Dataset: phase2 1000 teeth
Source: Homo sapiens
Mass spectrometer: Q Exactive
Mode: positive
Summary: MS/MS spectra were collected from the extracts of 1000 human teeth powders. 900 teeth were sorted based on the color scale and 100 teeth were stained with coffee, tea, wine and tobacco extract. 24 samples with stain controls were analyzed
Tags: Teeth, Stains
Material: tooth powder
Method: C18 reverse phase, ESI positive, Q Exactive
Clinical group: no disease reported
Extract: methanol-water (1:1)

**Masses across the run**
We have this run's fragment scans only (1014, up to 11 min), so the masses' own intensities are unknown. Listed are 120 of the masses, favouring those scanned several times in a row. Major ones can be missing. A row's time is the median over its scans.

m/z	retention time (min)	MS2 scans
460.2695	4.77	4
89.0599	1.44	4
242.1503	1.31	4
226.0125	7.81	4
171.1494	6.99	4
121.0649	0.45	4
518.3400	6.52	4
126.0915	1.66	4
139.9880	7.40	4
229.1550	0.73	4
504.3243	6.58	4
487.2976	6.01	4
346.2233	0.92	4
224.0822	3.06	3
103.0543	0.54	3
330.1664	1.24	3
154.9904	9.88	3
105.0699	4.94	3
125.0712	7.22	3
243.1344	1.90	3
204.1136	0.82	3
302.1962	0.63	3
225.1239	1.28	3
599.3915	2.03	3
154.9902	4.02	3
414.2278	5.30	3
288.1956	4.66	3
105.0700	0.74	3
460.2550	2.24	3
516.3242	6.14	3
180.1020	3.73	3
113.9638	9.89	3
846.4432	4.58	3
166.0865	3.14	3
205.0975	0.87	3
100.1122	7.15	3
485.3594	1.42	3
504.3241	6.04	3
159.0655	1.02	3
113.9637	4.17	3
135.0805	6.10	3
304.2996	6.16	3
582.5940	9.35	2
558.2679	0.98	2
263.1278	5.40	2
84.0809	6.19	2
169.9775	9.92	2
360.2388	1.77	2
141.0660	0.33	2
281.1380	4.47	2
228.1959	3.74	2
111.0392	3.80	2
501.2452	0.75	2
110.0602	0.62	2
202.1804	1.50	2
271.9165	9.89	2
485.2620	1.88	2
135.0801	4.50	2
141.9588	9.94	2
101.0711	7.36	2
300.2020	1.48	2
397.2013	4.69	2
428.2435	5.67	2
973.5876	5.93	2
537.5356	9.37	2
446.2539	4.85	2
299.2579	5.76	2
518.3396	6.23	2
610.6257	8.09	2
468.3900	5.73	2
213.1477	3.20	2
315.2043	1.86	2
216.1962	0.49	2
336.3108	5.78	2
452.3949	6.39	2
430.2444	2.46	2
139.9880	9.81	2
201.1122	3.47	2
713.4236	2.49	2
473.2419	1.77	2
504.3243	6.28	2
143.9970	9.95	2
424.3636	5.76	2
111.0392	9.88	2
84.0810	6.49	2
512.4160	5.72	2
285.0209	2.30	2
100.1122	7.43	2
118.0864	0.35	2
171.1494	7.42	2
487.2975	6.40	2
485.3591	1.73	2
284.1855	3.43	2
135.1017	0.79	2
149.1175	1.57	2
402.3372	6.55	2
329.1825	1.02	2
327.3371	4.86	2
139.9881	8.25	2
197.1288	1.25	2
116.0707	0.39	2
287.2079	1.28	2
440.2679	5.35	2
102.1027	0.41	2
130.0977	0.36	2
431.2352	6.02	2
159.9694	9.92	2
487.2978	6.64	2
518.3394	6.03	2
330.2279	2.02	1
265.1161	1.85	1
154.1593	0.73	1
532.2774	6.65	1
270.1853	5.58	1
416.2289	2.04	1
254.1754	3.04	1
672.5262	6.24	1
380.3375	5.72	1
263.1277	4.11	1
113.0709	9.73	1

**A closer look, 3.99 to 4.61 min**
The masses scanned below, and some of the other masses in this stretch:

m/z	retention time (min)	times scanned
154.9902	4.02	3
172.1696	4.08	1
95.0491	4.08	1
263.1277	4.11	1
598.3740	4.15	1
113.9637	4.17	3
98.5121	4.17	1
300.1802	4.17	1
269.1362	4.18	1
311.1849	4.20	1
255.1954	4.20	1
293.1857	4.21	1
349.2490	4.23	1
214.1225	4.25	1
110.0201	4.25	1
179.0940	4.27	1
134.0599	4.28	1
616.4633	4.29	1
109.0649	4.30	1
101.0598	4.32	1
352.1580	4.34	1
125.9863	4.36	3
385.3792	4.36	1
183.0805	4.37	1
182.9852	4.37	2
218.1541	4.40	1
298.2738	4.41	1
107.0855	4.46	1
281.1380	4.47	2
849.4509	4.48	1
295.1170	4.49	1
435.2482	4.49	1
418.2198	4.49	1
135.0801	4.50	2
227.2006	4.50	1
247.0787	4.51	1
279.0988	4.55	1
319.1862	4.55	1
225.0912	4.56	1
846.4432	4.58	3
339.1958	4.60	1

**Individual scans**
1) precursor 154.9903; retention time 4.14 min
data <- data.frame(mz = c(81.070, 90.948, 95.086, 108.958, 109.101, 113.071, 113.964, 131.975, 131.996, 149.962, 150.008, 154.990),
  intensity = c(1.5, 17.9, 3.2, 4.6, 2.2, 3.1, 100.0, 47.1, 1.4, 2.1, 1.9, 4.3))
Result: Likely inorganic or metal-containing ion. Confidence 0.80.

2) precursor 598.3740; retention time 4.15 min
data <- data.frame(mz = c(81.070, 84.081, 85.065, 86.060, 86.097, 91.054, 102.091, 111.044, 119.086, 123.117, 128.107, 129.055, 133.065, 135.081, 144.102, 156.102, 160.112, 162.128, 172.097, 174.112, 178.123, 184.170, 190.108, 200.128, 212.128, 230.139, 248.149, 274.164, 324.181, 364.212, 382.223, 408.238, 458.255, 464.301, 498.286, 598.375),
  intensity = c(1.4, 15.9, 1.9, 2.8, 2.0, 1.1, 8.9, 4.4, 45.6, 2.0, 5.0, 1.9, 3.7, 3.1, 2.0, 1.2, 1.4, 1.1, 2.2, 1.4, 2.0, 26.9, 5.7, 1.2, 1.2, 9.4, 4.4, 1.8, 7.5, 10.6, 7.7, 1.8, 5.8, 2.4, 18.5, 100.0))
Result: Formula candidates: C35H52NO7+ 0.72. Under C35H52NO7+: peaks explained: 498.286 C29H40NO6+, 464.301 C26H42NO6+, 458.255 C26H36NO6+, 382.223 C20H32NO6+, 364.212 C20H30NO5+, 324.181 C17H26NO5+, 248.149 C11H22NO5+, 230.139 C11H20NO4+, 190.108 C8H16NO4+, 184.170 C11H22NO+, 178.123 C11H16NO+, 172.097 C8H14NO3+, 144.102 C7H14NO2+, 135.081 C9H11O+, 133.065 C9H9O+, 129.055 C6H9O3+, 128.107 C7H14NO+, 123.117 C9H15+, 119.086 C9H11+, 111.044 C6H7O2+, 102.091 C5H12NO+, 86.097 C5H12N+, 86.060 C4H8NO+, 85.065 C5H9O+, 84.081 C5H10N+. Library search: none.

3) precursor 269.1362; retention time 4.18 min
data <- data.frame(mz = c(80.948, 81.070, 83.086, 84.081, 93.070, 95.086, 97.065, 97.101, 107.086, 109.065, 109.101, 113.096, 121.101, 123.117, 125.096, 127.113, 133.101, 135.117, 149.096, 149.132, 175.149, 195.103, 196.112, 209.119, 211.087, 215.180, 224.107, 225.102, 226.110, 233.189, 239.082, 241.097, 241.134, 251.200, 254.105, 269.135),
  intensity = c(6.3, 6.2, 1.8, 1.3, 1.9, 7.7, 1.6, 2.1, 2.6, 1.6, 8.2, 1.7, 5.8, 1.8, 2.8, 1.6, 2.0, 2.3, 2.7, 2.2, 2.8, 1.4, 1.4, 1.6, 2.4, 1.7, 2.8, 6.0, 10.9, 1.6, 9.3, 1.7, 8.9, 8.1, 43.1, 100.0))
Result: Ion formula probably C12H22NaO5+. The call may need more than this one scan.

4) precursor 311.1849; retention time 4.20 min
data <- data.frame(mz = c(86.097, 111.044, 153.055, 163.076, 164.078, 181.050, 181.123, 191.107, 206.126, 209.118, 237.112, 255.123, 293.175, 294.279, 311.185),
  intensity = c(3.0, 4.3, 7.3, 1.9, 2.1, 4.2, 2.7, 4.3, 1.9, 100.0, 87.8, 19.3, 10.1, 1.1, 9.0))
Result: C17H27O5+; most likely C17H26O5 as [M+H]+. No structure assigned. Confidence 0.83.
Peaks: 311.185 precursor; 293.175 C17H25O4+ (loss of H2O); 255.123 C13H19O5+ (loss of C4H8); 237.112 C13H17O4+ (loss of C4H10O); 209.118 C12H17O3+; 191.107 C12H15O2+; 181.050 C9H9O4+; 153.055 C8H9O3+; 111.044 C6H7O2+

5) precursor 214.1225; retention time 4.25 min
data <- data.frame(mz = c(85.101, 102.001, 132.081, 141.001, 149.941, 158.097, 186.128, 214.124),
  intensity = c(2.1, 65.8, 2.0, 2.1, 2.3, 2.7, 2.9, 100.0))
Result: Composition C14H16NO+; not identified further. A better scan would help confirm this.

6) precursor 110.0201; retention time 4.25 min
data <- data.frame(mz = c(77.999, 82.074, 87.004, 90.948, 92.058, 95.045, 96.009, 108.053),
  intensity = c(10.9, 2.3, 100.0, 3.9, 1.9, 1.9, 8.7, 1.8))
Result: Likely inorganic or metal-containing ion. Confidence 0.92.

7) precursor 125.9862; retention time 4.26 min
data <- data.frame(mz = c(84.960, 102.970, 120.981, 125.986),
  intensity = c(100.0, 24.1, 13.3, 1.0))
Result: Probably not a sample metabolite as such: calcium adduct ion, CaC3H4NO2+. Confidence 0.65.

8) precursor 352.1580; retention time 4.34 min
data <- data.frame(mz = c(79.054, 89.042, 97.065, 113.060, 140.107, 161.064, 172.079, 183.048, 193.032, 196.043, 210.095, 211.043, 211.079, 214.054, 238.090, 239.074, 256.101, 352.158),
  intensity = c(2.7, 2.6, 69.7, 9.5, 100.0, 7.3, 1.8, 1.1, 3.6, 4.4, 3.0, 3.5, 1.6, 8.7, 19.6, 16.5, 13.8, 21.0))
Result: C18H26NO4S+; most likely C18H25NO4S as [M+H]+. No structure assigned. Confidence 0.73.
Peaks: 352.158 precursor; 256.101 C12H18NO3S+ (loss of C6H8O); 239.074 C12H15O3S+; 238.090 C12H16NO2S+; 214.054 C9H12NO3S+; 196.043 C9H10NO2S+; 161.064 C7H13O2S+; 140.107 C8H14NO+; 113.060 C6H9O2+; 97.065 C6H9O+

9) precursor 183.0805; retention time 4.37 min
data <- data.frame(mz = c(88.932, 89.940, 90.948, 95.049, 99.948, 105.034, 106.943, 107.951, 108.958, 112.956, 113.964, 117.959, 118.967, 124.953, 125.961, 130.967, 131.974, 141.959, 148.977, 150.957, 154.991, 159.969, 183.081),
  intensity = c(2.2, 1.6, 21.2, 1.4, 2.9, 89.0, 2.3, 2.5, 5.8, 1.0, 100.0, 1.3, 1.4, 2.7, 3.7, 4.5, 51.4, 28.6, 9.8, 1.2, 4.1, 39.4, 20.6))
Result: Ion formula probably C13H11O+. Some main peaks are unassigned, so the spectrum may be mixed.

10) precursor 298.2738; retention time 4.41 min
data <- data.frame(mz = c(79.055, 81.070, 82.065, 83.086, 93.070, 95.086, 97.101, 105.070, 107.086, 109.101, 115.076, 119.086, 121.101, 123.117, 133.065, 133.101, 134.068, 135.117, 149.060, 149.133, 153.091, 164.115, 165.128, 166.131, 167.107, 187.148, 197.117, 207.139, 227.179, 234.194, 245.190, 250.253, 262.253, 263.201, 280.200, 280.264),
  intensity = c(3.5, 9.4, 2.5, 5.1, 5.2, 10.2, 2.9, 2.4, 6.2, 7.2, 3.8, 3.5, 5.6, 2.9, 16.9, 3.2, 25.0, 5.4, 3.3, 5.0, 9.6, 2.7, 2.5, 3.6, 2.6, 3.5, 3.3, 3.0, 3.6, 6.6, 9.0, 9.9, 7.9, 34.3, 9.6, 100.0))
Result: C18H36NO2+; most likely C18H35NO2 as [M+H]+. No structure assigned. Confidence 0.84.
Peaks: 280.264 C18H34NO+ (loss of H2O); 262.253 C18H32N+ (loss of 2 H2O); 250.253 C17H32N+ (loss of CH4O2); 153.091 C9H13O2+; 149.133 C11H17+; 135.117 C10H15+; 121.101 C9H13+; 109.101 C8H13+; 107.086 C8H11+; 95.086 C7H11+; 93.070 C7H9+; 83.086 C6H11+; 81.070 C6H9+

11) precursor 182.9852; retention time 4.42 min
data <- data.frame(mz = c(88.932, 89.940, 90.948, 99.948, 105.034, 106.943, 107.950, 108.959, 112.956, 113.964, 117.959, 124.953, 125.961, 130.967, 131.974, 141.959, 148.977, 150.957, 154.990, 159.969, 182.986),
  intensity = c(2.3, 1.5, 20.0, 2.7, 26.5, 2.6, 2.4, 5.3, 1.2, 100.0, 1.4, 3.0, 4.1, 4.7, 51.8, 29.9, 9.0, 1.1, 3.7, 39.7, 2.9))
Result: Probably not a sample metabolite as such: iron adduct ion, FeC5H7N2O2+. Confidence 0.91.

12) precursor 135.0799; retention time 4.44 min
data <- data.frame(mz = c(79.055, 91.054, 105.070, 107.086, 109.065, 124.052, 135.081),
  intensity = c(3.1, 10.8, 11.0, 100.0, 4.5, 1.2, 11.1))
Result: C9H11O+; most likely C9H10O as [M+H]+. No structure assigned. Confidence 0.88. Likely class: Benzene and substituted derivatives.
Structure candidates for C9H10O [M+H]+, most likely first: 3,4-Dimethylbenzaldehyde, Cc1ccc(C=O)cc1C, p=15%; 2,4-Dimethylbenzaldehyde, Cc1ccc(C=O)c(C)c1, p=7%; 3,5-Dimethylbenzaldehyde, Cc1cc(C)cc(C=O)c1, p=4%; none of these, p=74%
Peaks: 135.081 precursor; 109.065 C7H9O+ (loss of C2H2); 107.086 C8H11+ (loss of CO); 105.070 C8H9+ (loss of CH2O); 91.054 C7H7+ (loss of C2H4O)

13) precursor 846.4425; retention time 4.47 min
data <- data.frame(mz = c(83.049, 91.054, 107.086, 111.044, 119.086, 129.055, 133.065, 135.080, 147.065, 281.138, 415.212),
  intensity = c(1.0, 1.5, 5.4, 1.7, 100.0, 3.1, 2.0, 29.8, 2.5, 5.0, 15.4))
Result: Tentatively Dimethyldibenzylidene sorbitol, Cc1ccc(C2OC3COC(c4ccc(C)c(C)c4)OC3C(C(O)CO)O2)cc1C or a related isomer (C24H30O6, [2M+NH4]+). This ion alone may not settle the call. Confidence 0.50.
Peaks: 415.212 C24H31O6+; 281.138 C15H21O5+; 135.080 C9H11O+; 119.086 C9H11+; 107.086 C8H11+

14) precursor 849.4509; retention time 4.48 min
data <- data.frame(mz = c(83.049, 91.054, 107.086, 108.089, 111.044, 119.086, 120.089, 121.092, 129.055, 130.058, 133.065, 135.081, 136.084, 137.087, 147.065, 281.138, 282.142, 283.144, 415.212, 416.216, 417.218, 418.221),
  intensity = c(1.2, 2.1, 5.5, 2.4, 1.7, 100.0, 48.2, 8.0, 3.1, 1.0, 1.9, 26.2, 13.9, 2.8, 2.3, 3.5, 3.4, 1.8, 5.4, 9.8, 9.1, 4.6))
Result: By mass alone: 119.086 C9H11+, 107.086 C8H11+. Formula: undetermined. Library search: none.

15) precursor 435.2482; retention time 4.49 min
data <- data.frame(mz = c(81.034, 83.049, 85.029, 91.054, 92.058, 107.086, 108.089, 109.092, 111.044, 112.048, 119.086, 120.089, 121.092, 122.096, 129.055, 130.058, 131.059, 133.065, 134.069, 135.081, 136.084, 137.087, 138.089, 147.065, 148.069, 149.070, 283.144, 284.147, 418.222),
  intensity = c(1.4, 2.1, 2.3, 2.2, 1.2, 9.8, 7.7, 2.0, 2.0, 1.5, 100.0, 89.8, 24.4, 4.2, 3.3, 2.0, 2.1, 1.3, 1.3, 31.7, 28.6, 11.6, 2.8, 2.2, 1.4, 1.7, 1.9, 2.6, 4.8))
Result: By mass alone: 119.086 C9H11+, 107.086 C8H11+. Formula candidates: C23H35N2O6+ 0.41. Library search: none.

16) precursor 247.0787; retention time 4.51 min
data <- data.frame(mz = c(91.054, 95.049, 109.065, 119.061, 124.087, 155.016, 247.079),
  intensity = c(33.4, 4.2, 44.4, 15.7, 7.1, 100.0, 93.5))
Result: [M+H]+ of C14H14O2S, probably 1-methyl-4-(4-methylphenyl)sulfonylbenzene, Cc1ccc(S(=O)(=O)c2ccc(C)cc2)cc1. Confidence 0.73. Likely class: Benzene and substituted derivatives.
Structure candidates for C14H14O2S [M+H]+, most likely first: 1-methyl-4-(4-methylphenyl)sulfonylbenzene, Cc1ccc(S(=O)(=O)c2ccc(C)cc2)cc1, p=73%; none of these, p=27%
Peaks: 247.079 precursor; 155.016 C7H7O2S+ from *S(=O)(=O)c1ccc(C)cc1; 109.065 C7H9O+; 95.049 C6H7O+; 91.054 C7H7+ from *c1ccc(C)cc1

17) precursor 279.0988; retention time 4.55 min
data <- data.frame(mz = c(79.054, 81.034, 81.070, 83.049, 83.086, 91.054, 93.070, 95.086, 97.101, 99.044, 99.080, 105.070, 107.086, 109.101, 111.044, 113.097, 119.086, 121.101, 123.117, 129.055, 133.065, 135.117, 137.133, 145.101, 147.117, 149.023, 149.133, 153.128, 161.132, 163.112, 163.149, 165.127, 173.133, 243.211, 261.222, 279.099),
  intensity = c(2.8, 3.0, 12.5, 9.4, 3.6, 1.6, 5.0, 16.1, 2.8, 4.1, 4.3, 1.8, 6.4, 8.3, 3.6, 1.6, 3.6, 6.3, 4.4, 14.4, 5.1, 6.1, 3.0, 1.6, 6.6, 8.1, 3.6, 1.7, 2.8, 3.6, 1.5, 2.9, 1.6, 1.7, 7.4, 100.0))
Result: By mass alone: 145.101 C11H13+, 137.133 C10H17+, 135.117 C10H15+, 129.055 C6H9O3+, 123.117 C9H15+, 121.101 C9H13+, 119.086 C9H11+, 113.097 C7H13O+, 109.101 C8H13+, 107.086 C8H11+, 105.070 C8H9+, 97.101 C7H13+, 95.086 C7H11+, 93.070 C7H9+, 91.054 C7H7+, 83.086 C6H11+, 83.049 C5H7O+, 81.070 C6H9+, 81.034 C5H5O+, 79.054 C6H7+. Formula candidates: C11H20O6P+ 0.36; C13H15N2O5+ 0.10. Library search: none.

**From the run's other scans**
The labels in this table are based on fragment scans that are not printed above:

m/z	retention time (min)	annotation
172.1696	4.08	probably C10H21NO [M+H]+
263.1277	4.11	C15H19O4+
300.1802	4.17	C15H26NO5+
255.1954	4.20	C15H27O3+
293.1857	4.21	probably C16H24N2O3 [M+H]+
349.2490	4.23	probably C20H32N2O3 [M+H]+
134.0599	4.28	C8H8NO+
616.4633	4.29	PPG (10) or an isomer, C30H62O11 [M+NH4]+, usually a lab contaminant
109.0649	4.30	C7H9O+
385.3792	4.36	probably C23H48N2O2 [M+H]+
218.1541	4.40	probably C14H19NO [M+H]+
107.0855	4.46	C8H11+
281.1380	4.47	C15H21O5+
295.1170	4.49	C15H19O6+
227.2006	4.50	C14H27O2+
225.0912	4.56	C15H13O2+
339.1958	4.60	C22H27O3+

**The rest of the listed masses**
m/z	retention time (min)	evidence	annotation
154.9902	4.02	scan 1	probably an inorganic or metal-containing ion
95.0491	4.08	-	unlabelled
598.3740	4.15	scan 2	unlabelled
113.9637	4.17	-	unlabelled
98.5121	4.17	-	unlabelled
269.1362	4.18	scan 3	tentatively C12H22NaO5+
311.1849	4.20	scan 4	probably C17H26O5 [M+H]+
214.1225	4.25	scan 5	probably C14H16NO+
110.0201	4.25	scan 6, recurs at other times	probably an inorganic or metal-containing ion (perhaps background, or a peak's tail)
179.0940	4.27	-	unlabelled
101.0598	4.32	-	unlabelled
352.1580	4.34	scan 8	probably C18H25NO4S [M+H]+
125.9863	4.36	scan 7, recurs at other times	probably a calcium adduct ion (perhaps background, or a peak's tail)
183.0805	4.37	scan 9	tentatively C13H11O+ (the spectrum may be mixed)
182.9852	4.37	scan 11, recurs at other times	probably an iron adduct ion (perhaps background, or a peak's tail)
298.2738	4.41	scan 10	probably C18H35NO2 [M+H]+
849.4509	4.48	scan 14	unlabelled
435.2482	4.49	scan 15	unlabelled
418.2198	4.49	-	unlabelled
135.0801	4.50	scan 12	probably C9H10O [M+H]+
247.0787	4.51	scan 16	likely 1-methyl-4-(4-methylphenyl)sulfonylbenzene, C14H14O2S [M+H]+, usually a lab contaminant
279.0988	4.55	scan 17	unlabelled
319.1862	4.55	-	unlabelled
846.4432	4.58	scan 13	tentatively Dimethyldibenzylidene sorbitol or an isomer, C24H30O6 [2M+NH4]+